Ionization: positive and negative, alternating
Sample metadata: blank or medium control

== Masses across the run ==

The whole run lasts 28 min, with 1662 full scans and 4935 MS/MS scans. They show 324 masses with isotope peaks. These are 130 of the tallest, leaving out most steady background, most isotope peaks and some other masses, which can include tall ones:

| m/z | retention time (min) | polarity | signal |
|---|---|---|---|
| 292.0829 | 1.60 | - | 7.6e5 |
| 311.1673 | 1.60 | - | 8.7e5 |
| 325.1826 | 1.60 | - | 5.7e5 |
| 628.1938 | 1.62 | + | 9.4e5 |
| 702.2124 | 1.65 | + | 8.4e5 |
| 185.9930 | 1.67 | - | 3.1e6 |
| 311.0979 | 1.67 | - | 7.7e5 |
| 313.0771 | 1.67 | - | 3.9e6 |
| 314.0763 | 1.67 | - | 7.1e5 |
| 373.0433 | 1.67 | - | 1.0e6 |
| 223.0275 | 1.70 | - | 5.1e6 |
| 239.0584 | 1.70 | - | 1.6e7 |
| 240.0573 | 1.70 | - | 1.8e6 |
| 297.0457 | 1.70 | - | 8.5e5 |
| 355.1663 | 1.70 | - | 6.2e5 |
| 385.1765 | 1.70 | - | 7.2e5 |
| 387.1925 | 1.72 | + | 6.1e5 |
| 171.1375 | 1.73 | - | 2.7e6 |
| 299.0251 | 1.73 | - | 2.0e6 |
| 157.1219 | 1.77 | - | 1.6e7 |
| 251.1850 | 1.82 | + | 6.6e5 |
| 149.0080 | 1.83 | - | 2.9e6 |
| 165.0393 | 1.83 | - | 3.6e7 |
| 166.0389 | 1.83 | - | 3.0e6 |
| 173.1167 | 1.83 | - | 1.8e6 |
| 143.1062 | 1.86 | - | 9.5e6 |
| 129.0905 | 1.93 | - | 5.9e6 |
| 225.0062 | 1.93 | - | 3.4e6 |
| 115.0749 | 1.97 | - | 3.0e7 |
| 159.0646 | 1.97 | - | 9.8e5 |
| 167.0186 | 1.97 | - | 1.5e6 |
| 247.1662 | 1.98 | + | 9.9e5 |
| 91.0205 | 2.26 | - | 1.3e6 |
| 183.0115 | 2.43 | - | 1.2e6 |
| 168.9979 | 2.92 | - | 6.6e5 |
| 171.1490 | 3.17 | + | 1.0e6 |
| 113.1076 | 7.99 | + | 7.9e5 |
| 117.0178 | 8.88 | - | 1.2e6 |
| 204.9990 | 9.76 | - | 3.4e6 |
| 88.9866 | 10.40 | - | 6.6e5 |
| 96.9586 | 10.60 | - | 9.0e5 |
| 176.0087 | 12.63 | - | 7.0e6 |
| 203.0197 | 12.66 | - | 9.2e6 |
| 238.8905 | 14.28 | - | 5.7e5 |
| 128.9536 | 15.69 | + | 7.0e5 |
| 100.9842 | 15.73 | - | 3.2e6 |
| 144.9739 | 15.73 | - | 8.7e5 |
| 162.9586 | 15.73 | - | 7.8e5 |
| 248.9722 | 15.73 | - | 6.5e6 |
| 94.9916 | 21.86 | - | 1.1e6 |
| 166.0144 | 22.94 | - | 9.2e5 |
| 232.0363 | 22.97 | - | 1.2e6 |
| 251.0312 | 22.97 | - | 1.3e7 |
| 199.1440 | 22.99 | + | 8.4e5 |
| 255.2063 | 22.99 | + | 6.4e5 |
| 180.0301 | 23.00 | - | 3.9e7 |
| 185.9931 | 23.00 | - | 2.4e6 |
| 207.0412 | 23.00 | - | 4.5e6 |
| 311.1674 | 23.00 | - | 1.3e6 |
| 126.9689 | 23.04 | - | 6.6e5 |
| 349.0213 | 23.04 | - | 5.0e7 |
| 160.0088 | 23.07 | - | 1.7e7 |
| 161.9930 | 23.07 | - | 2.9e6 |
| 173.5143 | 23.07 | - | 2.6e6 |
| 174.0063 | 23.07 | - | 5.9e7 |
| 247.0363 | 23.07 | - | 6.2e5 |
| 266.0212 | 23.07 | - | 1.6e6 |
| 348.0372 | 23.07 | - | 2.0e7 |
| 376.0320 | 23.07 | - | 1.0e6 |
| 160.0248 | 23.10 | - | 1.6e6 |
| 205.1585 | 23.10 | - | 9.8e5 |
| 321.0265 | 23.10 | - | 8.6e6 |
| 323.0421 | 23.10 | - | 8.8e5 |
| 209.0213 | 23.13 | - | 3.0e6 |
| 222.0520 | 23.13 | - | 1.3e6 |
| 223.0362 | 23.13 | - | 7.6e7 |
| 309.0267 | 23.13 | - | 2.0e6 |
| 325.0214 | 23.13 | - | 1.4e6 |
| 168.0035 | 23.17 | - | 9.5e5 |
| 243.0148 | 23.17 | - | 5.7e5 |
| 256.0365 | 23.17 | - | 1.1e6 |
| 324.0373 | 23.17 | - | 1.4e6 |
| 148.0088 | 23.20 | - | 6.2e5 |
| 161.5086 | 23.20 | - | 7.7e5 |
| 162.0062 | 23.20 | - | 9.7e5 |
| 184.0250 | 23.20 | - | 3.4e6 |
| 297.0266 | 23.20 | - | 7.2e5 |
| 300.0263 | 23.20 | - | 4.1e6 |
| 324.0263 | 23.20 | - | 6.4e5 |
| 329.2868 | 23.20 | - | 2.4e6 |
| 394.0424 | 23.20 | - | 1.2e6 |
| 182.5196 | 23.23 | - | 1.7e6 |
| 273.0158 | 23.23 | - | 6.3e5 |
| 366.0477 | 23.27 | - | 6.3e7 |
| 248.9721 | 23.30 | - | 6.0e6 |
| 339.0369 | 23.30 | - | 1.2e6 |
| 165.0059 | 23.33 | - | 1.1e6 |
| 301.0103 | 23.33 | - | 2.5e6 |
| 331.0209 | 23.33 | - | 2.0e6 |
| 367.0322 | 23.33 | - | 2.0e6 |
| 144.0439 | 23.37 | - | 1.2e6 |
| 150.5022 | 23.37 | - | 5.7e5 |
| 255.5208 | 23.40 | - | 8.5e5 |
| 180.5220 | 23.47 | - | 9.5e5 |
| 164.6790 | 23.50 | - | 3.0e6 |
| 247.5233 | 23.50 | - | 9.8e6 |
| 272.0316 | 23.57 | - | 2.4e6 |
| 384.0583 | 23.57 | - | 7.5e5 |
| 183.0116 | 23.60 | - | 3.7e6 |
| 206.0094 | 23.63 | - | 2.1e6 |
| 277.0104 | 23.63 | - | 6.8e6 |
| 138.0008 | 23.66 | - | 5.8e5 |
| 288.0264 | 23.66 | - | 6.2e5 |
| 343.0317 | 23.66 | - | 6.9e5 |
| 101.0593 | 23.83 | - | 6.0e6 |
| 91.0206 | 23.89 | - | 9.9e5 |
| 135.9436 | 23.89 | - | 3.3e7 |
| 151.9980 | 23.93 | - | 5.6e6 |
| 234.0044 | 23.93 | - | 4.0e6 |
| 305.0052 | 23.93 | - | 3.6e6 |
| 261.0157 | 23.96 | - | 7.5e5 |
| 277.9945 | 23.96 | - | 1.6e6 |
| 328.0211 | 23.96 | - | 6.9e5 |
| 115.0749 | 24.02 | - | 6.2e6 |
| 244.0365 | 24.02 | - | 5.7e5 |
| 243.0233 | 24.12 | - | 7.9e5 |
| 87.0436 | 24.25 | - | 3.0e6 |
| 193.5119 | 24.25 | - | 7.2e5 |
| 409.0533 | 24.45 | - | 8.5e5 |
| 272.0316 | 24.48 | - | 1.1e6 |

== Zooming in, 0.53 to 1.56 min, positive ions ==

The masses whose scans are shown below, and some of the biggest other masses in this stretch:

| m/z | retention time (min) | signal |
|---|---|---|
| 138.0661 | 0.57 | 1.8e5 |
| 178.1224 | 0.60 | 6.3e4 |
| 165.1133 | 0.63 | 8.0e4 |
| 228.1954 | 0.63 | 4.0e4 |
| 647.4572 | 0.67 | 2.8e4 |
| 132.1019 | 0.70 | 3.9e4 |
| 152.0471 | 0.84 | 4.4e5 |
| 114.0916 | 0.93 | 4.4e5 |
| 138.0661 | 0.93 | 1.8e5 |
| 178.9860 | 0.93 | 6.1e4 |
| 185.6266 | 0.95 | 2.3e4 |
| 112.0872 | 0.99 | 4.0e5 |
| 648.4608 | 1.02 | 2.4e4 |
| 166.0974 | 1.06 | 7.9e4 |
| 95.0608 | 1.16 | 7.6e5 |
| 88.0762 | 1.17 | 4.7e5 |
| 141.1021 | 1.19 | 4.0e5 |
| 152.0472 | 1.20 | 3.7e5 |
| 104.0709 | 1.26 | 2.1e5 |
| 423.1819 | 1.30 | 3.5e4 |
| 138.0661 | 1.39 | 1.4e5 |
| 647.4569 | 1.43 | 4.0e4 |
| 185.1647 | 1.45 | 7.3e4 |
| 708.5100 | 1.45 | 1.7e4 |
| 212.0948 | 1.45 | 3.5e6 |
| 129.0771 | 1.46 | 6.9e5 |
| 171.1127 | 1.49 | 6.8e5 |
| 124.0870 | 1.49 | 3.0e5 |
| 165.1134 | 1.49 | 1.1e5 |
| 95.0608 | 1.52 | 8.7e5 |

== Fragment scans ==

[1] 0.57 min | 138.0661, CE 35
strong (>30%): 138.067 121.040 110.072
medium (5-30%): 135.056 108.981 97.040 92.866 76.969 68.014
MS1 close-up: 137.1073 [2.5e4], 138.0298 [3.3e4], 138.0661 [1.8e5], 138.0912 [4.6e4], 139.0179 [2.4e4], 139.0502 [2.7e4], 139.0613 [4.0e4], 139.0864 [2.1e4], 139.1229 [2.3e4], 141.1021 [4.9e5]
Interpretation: Ion C6H8N3O+, likely [M+H]+ of C6H7N3O; structure open.
Peak assignments:
- 68.014 C3H2NO+
- 97.040 C4H5N2O+
- 110.072 C5H8N3+
- 121.040 C6H5N2O+
- 138.067 C6H8N3O+ precursor

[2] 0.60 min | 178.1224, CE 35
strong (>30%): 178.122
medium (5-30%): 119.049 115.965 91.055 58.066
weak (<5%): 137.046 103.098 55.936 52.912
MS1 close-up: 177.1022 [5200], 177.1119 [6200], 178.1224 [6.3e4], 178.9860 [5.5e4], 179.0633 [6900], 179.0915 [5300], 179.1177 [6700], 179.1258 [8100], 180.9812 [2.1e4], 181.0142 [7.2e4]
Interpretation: The ion is C11H16NO+.
Candidates for C11H16NO [M]+, with the chance of each:
- 0.17 (3-formylphenyl)methyl-trimethylazanium, C[N+](C)(C)Cc1cccc(C=O)c1
- 0.17 (2-formylphenyl)methyl-trimethylazanium, C[N+](C)(C)Cc1ccccc1C=O
- 0.16 trimethyl(phenacyl)azanium, C[N+](C)(C)CC(=O)c1ccccc1
- 0.04 (4-formylphenyl)methyl-trimethylazanium, C[N+](C)(C)Cc1ccc(C=O)cc1
- 0.46 other
Peak assignments:
- 58.066 C3H8N+
- 91.055 C7H7+
- 119.049 C8H7O+
- 178.122 C11H16NO+ precursor

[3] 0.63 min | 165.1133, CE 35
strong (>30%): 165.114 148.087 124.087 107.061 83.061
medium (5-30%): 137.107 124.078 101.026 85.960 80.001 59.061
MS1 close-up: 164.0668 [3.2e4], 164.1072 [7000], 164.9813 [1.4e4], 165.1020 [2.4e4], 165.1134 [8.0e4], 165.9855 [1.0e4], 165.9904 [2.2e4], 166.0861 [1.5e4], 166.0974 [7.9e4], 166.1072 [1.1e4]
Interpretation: The ion is C8H13N4+.
Peak assignments:
- 59.061 C2H7N2+
- 83.061 C4H7N2+
- 107.061 C6H7N2+
- 124.087 C6H10N3+
- 148.087 C8H10N3+
- 165.114 C8H13N4+ precursor

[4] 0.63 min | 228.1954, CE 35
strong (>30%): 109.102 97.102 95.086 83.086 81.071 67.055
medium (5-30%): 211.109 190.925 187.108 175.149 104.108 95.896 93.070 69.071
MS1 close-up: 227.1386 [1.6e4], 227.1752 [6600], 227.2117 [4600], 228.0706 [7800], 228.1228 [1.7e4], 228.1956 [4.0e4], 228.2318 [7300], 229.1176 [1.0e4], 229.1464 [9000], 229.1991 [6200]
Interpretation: Best ion formula, uncertain: C13H26NO2+. The call may need more than this one scan.
Peak assignments:
- 67.055 C5H7+
- 69.071 C5H9+
- 81.071 C6H9+
- 83.086 C6H11+
- 93.070 C7H9+
- 95.086 C7H11+
- 97.102 C7H13+
- 104.108 C5H14NO+
- 109.102 C8H13+
- 175.149 C13H19+

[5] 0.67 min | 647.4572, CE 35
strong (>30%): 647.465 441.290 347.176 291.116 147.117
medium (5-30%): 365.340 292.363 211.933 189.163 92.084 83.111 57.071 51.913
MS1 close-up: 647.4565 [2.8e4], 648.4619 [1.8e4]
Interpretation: Ion C42H64O3P+, likely [M+H]+ of C42H63O3P; structure open.
Peak assignments:
- 57.071 C4H9+
- 147.117 C11H15+
- 189.163 C14H21+
- 347.176 C20H28O3P+
- 647.465 C42H64O3P+ precursor

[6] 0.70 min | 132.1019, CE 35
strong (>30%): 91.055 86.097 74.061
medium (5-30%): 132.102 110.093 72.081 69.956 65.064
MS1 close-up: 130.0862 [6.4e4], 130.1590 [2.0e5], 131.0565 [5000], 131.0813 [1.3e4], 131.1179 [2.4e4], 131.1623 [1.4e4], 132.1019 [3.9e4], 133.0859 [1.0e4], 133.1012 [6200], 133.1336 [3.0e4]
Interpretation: The ion is C6H14NO2+. Class: Carboxylic acids and derivatives.
Candidates for C6H13NO2 [M+H]+, with the chance of each:
- 0.26 Leucine, CC(C)CC(N)C(=O)O
- 0.04 Isoleucine, CCC(C)C(N)C(=O)O
- 0.70 other
Peak assignments:
- 72.081 C4H10N+
- 74.061 C3H8NO+
- 86.097 C5H12N+
- 132.102 C6H14NO2+ precursor

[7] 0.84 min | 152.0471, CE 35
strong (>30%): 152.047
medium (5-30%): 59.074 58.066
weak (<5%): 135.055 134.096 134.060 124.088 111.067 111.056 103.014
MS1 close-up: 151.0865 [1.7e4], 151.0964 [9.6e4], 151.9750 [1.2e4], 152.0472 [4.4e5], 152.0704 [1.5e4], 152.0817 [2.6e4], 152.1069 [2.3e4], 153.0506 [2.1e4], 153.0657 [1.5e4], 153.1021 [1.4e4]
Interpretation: Tentatively Caprolactam, OC1=NCCCCC1 (C6H11NO, [M+K]+). This ion alone may not settle the call.
Peak assignments:
- 58.066 C3H8N+
- 152.047 C6H11KNO+ precursor

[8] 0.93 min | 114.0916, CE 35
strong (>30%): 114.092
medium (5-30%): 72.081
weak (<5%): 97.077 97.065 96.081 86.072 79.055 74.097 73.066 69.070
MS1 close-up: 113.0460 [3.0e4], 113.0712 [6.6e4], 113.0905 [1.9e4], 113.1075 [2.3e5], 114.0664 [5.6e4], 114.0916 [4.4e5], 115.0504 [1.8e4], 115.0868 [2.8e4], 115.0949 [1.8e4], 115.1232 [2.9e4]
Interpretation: [M+H]+ of C6H11NO, probably Caprolactam, OC1=NCCCCC1.
Candidates for C6H11NO [M+H]+, with the chance of each:
- 0.77 Caprolactam, OC1=NCCCCC1
- 0.23 other
Peak assignments:
- 69.070 C5H9+
- 72.081 C4H10N+
- 73.066 C4H9O+
- 79.055 C6H7+
- 96.081 C6H10N+
- 97.065 C6H9O+
- 114.092 C6H12NO+ precursor

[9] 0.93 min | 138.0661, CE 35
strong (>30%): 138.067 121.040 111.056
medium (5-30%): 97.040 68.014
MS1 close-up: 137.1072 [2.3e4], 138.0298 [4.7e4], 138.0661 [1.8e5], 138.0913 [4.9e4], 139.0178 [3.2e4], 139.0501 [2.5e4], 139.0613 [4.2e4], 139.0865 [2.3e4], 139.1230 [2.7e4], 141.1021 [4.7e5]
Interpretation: The ion is C6H8N3O+.
Peak assignments:
- 68.014 C3H2NO+
- 97.040 C4H5N2O+
- 111.056 C5H7N2O+
- 121.040 C6H5N2O+
- 138.067 C6H8N3O+ precursor

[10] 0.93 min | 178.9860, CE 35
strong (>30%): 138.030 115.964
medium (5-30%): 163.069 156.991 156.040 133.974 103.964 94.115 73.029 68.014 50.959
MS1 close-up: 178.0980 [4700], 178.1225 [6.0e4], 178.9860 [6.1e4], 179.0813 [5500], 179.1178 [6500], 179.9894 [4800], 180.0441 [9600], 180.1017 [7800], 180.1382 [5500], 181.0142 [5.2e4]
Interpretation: Reads as inorganic or metal-containing ion.

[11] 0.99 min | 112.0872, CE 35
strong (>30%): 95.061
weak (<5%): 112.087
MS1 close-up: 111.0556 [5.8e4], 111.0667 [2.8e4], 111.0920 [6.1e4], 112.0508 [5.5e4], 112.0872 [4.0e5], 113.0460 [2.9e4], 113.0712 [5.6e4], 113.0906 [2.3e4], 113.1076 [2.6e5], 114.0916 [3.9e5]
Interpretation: Best ion formula, uncertain: C5H10N3+. This ion alone may not settle the call.
Peak assignments:
- 95.061 C5H7N2+
- 112.087 C5H10N3+ precursor

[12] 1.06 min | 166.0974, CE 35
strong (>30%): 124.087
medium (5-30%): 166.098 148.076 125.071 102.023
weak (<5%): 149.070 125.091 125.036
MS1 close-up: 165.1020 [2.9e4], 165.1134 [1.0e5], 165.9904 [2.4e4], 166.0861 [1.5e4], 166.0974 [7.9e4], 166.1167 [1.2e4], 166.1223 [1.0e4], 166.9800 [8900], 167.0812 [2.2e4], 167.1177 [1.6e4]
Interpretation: Ion C8H12N3O+, likely [M+H]+ of C8H11N3O; structure open.
Candidates for C8H11N3O [M+H]+, with the chance of each:
- 0.05 N-(4,6-dimethylpyrimidin-2-yl)acetamide, CC(=O)Nc1nc(C)cc(C)n1
- 0.05 N-(2,5-dimethylpyrimidin-4-yl)acetamide, CC(=O)Nc1nc(C)ncc1C (in silico)
- 0.90 other
Peak assignments:
- 124.087 C6H10N3+
- 125.071 C6H9N2O+
- 166.098 C8H12N3O+ precursor

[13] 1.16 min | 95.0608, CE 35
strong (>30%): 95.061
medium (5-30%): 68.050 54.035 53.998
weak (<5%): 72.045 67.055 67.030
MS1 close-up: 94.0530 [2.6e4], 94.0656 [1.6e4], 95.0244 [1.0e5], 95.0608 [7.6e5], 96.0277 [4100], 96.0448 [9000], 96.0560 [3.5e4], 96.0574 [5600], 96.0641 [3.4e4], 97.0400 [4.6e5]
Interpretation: The ion is C5H7N2+.
Peak assignments:
- 54.035 C3H4N+
- 67.030 C3H3N2+
- 68.050 C4H6N+
- 95.061 C5H7N2+ precursor

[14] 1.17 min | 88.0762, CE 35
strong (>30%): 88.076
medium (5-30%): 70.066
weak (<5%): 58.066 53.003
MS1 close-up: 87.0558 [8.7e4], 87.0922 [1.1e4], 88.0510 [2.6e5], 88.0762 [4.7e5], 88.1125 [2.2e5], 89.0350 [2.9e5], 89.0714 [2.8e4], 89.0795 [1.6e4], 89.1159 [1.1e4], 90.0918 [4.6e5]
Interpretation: Ion C4H10NO+, likely [M+H]+ of C4H9NO; structure open. The spectrum may be mixed.
Candidates for C4H9NO [M+H]+, with the chance of each:
- 0.25 2-(1-Aziridinyl)ethanol, OCCN1CC1
- 0.11 3-amino-2-methylprop-2-en-1-ol, CC(=CN)CO
- 0.10 3-aminobut-3-en-2-ol, C=C(N)C(C)O
- 0.54 other
Peak assignments:
- 58.066 C3H8N+
- 70.066 C4H8N+
- 88.076 C4H10NO+ precursor

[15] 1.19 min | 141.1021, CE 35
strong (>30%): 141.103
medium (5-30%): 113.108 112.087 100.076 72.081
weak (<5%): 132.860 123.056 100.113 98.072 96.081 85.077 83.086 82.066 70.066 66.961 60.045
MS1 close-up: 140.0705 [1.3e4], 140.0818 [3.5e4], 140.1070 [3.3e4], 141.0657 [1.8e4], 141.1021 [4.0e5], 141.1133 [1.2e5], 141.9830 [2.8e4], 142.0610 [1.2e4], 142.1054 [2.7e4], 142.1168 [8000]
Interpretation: The ion is C7H13N2O+.
Peak assignments:
- 60.045 C2H6NO+
- 72.081 C4H10N+
- 82.066 C5H8N+
- 83.086 C6H11+
- 85.077 C4H9N2+
- 96.081 C6H10N+
- 100.076 C5H10NO+
- 113.108 C6H13N2+
- 141.103 C7H13N2O+ precursor

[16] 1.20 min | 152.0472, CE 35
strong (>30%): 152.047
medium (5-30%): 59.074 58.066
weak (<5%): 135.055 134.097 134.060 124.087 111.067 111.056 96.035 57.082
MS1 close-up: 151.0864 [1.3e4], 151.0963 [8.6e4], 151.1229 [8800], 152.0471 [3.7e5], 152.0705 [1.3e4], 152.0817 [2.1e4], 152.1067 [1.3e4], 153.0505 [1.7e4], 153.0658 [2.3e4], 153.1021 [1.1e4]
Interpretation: The ion is C6H11KNO+. This ion alone may not settle the call.
Peak assignments:
- 58.066 C3H8N+
- 152.047 C6H11KNO+ precursor

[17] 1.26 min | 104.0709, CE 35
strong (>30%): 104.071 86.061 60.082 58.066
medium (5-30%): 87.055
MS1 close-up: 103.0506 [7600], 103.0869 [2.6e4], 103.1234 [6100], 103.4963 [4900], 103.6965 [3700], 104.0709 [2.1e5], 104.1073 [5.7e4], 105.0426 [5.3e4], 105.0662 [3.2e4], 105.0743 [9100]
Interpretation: The ion is C4H10NO2+.
Peak assignments:
- 58.066 C3H8N+
- 60.082 C3H10N+
- 86.061 C4H8NO+
- 104.071 C4H10NO2+ precursor

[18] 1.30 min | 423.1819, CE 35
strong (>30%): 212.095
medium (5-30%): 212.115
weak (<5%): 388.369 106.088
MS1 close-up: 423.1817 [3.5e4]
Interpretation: Best ion formula, uncertain: C14H35N2O8S2+. This ion alone may not settle the call.
Peak assignments:
- 212.115 C7H18NO6+

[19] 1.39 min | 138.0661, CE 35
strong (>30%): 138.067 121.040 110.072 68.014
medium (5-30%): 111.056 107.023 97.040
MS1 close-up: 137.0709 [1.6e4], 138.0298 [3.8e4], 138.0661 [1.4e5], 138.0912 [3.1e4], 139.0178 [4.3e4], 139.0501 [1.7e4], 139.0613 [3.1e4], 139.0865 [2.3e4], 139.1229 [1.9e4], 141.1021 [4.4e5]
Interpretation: Ion C6H8N3O+, likely [M+H]+ of C6H7N3O; structure open.
Peak assignments:
- 68.014 C3H2NO+
- 97.040 C4H5N2O+
- 110.072 C5H8N3+
- 111.056 C5H7N2O+
- 121.040 C6H5N2O+
- 138.067 C6H8N3O+ precursor

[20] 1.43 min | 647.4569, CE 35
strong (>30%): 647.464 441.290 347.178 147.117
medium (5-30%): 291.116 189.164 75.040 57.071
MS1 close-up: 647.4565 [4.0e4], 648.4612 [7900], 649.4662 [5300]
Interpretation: Ion C42H64O3P+, likely [M+H]+ of C42H63O3P; structure open. Class: Benzene and substituted derivatives.
Peak assignments:
- 57.071 C4H9+
- 147.117 C11H15+
- 189.164 C14H21+
- 647.464 C42H64O3P+ precursor

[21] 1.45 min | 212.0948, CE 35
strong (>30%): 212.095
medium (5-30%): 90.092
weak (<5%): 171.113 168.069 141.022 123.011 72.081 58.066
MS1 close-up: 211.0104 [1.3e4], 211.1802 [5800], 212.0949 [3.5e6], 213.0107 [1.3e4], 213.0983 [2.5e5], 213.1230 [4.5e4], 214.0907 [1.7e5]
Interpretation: The ion is C7H18NO4S+.
Peak assignments:
- 58.066 C3H8N+
- 72.081 C4H10N+
- 90.092 C4H12NO+
- 123.011 C3H7O3S+
- 141.022 C3H9O4S+
- 168.069 C5H14NO3S+
- 212.095 C7H18NO4S+ precursor

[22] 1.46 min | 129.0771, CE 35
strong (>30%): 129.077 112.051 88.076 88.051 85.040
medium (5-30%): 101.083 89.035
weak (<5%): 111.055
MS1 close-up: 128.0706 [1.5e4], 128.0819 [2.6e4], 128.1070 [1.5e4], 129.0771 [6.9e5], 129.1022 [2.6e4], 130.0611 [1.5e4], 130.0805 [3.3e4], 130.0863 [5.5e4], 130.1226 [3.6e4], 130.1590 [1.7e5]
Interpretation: The ion is C4H9N4O+.
Peak assignments:
- 85.040 C3H5N2O+
- 112.051 C4H6N3O+
- 129.077 C4H9N4O+ precursor

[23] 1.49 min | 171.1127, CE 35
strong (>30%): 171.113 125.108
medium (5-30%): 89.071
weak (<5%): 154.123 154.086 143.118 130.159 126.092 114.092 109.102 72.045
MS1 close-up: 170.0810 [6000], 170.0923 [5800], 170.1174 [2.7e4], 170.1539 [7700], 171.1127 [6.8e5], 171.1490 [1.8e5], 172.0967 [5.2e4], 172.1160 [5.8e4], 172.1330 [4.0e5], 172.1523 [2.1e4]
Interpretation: The ion is C8H15N2O2+.
Candidates for C8H14N2O2 [M+H]+, with the chance of each:
- 0.08 2-methyl-5-propan-2-yl-2,5-dihydropyrazine-3,6-diol, CC1N=C(O)C(C(C)C)N=C1O
- 0.05 1,5-diazecane-2,6-dione, O=C1CCCCNC(=O)CCN1
- 0.87 other
Peak assignments:
- 72.045 C3H6NO+
- 89.071 C3H9N2O+
- 125.108 C7H13N2+
- 126.092 C7H12NO+
- 143.118 C7H15N2O+
- 171.113 C8H15N2O2+ precursor

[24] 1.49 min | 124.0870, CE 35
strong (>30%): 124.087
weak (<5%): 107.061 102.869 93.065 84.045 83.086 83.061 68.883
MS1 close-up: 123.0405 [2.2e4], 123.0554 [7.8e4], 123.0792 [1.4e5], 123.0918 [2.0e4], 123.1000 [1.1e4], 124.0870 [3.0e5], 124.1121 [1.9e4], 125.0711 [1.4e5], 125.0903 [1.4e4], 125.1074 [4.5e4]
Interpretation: Best ion formula, uncertain: C6H10N3+. Possibly formed in the source.
Peak assignments:
- 83.061 C4H7N2+
- 107.061 C6H7N2+
- 124.087 C6H10N3+ precursor

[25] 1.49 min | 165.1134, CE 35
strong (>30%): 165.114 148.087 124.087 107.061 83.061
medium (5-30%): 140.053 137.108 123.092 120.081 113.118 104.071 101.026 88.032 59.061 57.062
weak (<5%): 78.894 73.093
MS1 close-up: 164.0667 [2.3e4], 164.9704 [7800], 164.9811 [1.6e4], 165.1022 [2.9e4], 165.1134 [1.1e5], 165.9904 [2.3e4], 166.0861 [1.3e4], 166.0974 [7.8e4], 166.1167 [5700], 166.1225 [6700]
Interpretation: The ion is C8H13N4+.
Peak assignments:
- 59.061 C2H7N2+
- 83.061 C4H7N2+
- 107.061 C6H7N2+
- 123.092 C7H11N2+
- 124.087 C6H10N3+
- 148.087 C8H10N3+
- 165.114 C8H13N4+ precursor

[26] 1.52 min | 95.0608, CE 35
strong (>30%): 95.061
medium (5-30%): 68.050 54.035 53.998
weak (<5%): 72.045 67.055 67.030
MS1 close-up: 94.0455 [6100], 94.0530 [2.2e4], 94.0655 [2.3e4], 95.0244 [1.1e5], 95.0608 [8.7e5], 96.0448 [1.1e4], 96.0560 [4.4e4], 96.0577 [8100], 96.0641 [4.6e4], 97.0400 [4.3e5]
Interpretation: The ion is C5H7N2+.
Peak assignments:
- 54.035 C3H4N+
- 67.030 C3H3N2+
- 68.050 C4H6N+
- 95.061 C5H7N2+ precursor

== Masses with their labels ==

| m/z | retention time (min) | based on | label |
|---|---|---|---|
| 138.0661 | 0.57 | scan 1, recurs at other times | probably C6H7N3O [M+H]+ (perhaps background, or a peak's tail) |
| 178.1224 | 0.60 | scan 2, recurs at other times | C11H16NO+ (perhaps background, or a peak's tail) |
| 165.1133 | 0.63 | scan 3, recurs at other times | C8H13N4+ (perhaps background, or a peak's tail) |
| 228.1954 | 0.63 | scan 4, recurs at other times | tentatively C13H26NO2+ (perhaps background, or a peak's tail) |
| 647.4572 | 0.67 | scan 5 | probably C42H63O3P [M+H]+ |
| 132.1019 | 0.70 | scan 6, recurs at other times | C6H14NO2+ (perhaps background, or a peak's tail) |
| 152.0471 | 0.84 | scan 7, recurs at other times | tentatively Caprolactam, C6H11NO [M+K]+, usually a lab contaminant (perhaps background, or a peak's tail) |
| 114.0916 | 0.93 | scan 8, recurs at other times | likely Caprolactam, C6H11NO [M+H]+, usually a lab contaminant (perhaps background, or a peak's tail) |
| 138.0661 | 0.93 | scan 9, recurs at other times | C6H8N3O+ (perhaps background, or a peak's tail) |
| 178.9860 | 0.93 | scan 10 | probably an inorganic or metal-containing ion |
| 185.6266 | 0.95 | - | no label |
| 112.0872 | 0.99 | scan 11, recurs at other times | tentatively C5H10N3+ (perhaps background, or a peak's tail) |
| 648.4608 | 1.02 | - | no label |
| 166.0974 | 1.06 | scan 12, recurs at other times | probably C8H11N3O [M+H]+ (perhaps background, or a peak's tail) |
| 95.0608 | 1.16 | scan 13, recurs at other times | C5H7N2+ (perhaps background, or a peak's tail) |
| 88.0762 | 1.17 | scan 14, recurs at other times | probably C4H9NO [M+H]+ (the spectrum may be mixed) (perhaps background, or a peak's tail) |
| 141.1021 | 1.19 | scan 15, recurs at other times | C7H13N2O+ (perhaps background, or a peak's tail) |
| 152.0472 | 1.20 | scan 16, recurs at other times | probably C6H11KNO+ (perhaps background, or a peak's tail) |
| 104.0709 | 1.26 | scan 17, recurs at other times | C4H10NO2+ (perhaps background, or a peak's tail) |
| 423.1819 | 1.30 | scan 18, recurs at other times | tentatively C14H35N2O8S2+ (perhaps background, or a peak's tail) |
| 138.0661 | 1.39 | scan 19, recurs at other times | probably C6H7N3O [M+H]+ (perhaps background, or a peak's tail) |
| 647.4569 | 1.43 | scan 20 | probably C42H63O3P [M+H]+ |
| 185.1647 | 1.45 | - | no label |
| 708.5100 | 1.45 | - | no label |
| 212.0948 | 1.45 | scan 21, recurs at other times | C7H18NO4S+ (perhaps background, or a peak's tail) |
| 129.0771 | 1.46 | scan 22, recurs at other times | C4H9N4O+ (perhaps background, or a peak's tail) |
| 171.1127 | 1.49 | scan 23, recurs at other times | C8H15N2O2+ (perhaps background, or a peak's tail) |
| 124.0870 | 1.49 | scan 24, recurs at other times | tentatively C6H10N3+ (perhaps background, or a peak's tail) |
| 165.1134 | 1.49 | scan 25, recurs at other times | C8H13N4+ (perhaps background, or a peak's tail) |
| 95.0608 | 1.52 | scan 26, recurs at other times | C5H7N2+ (perhaps background, or a peak's tail) |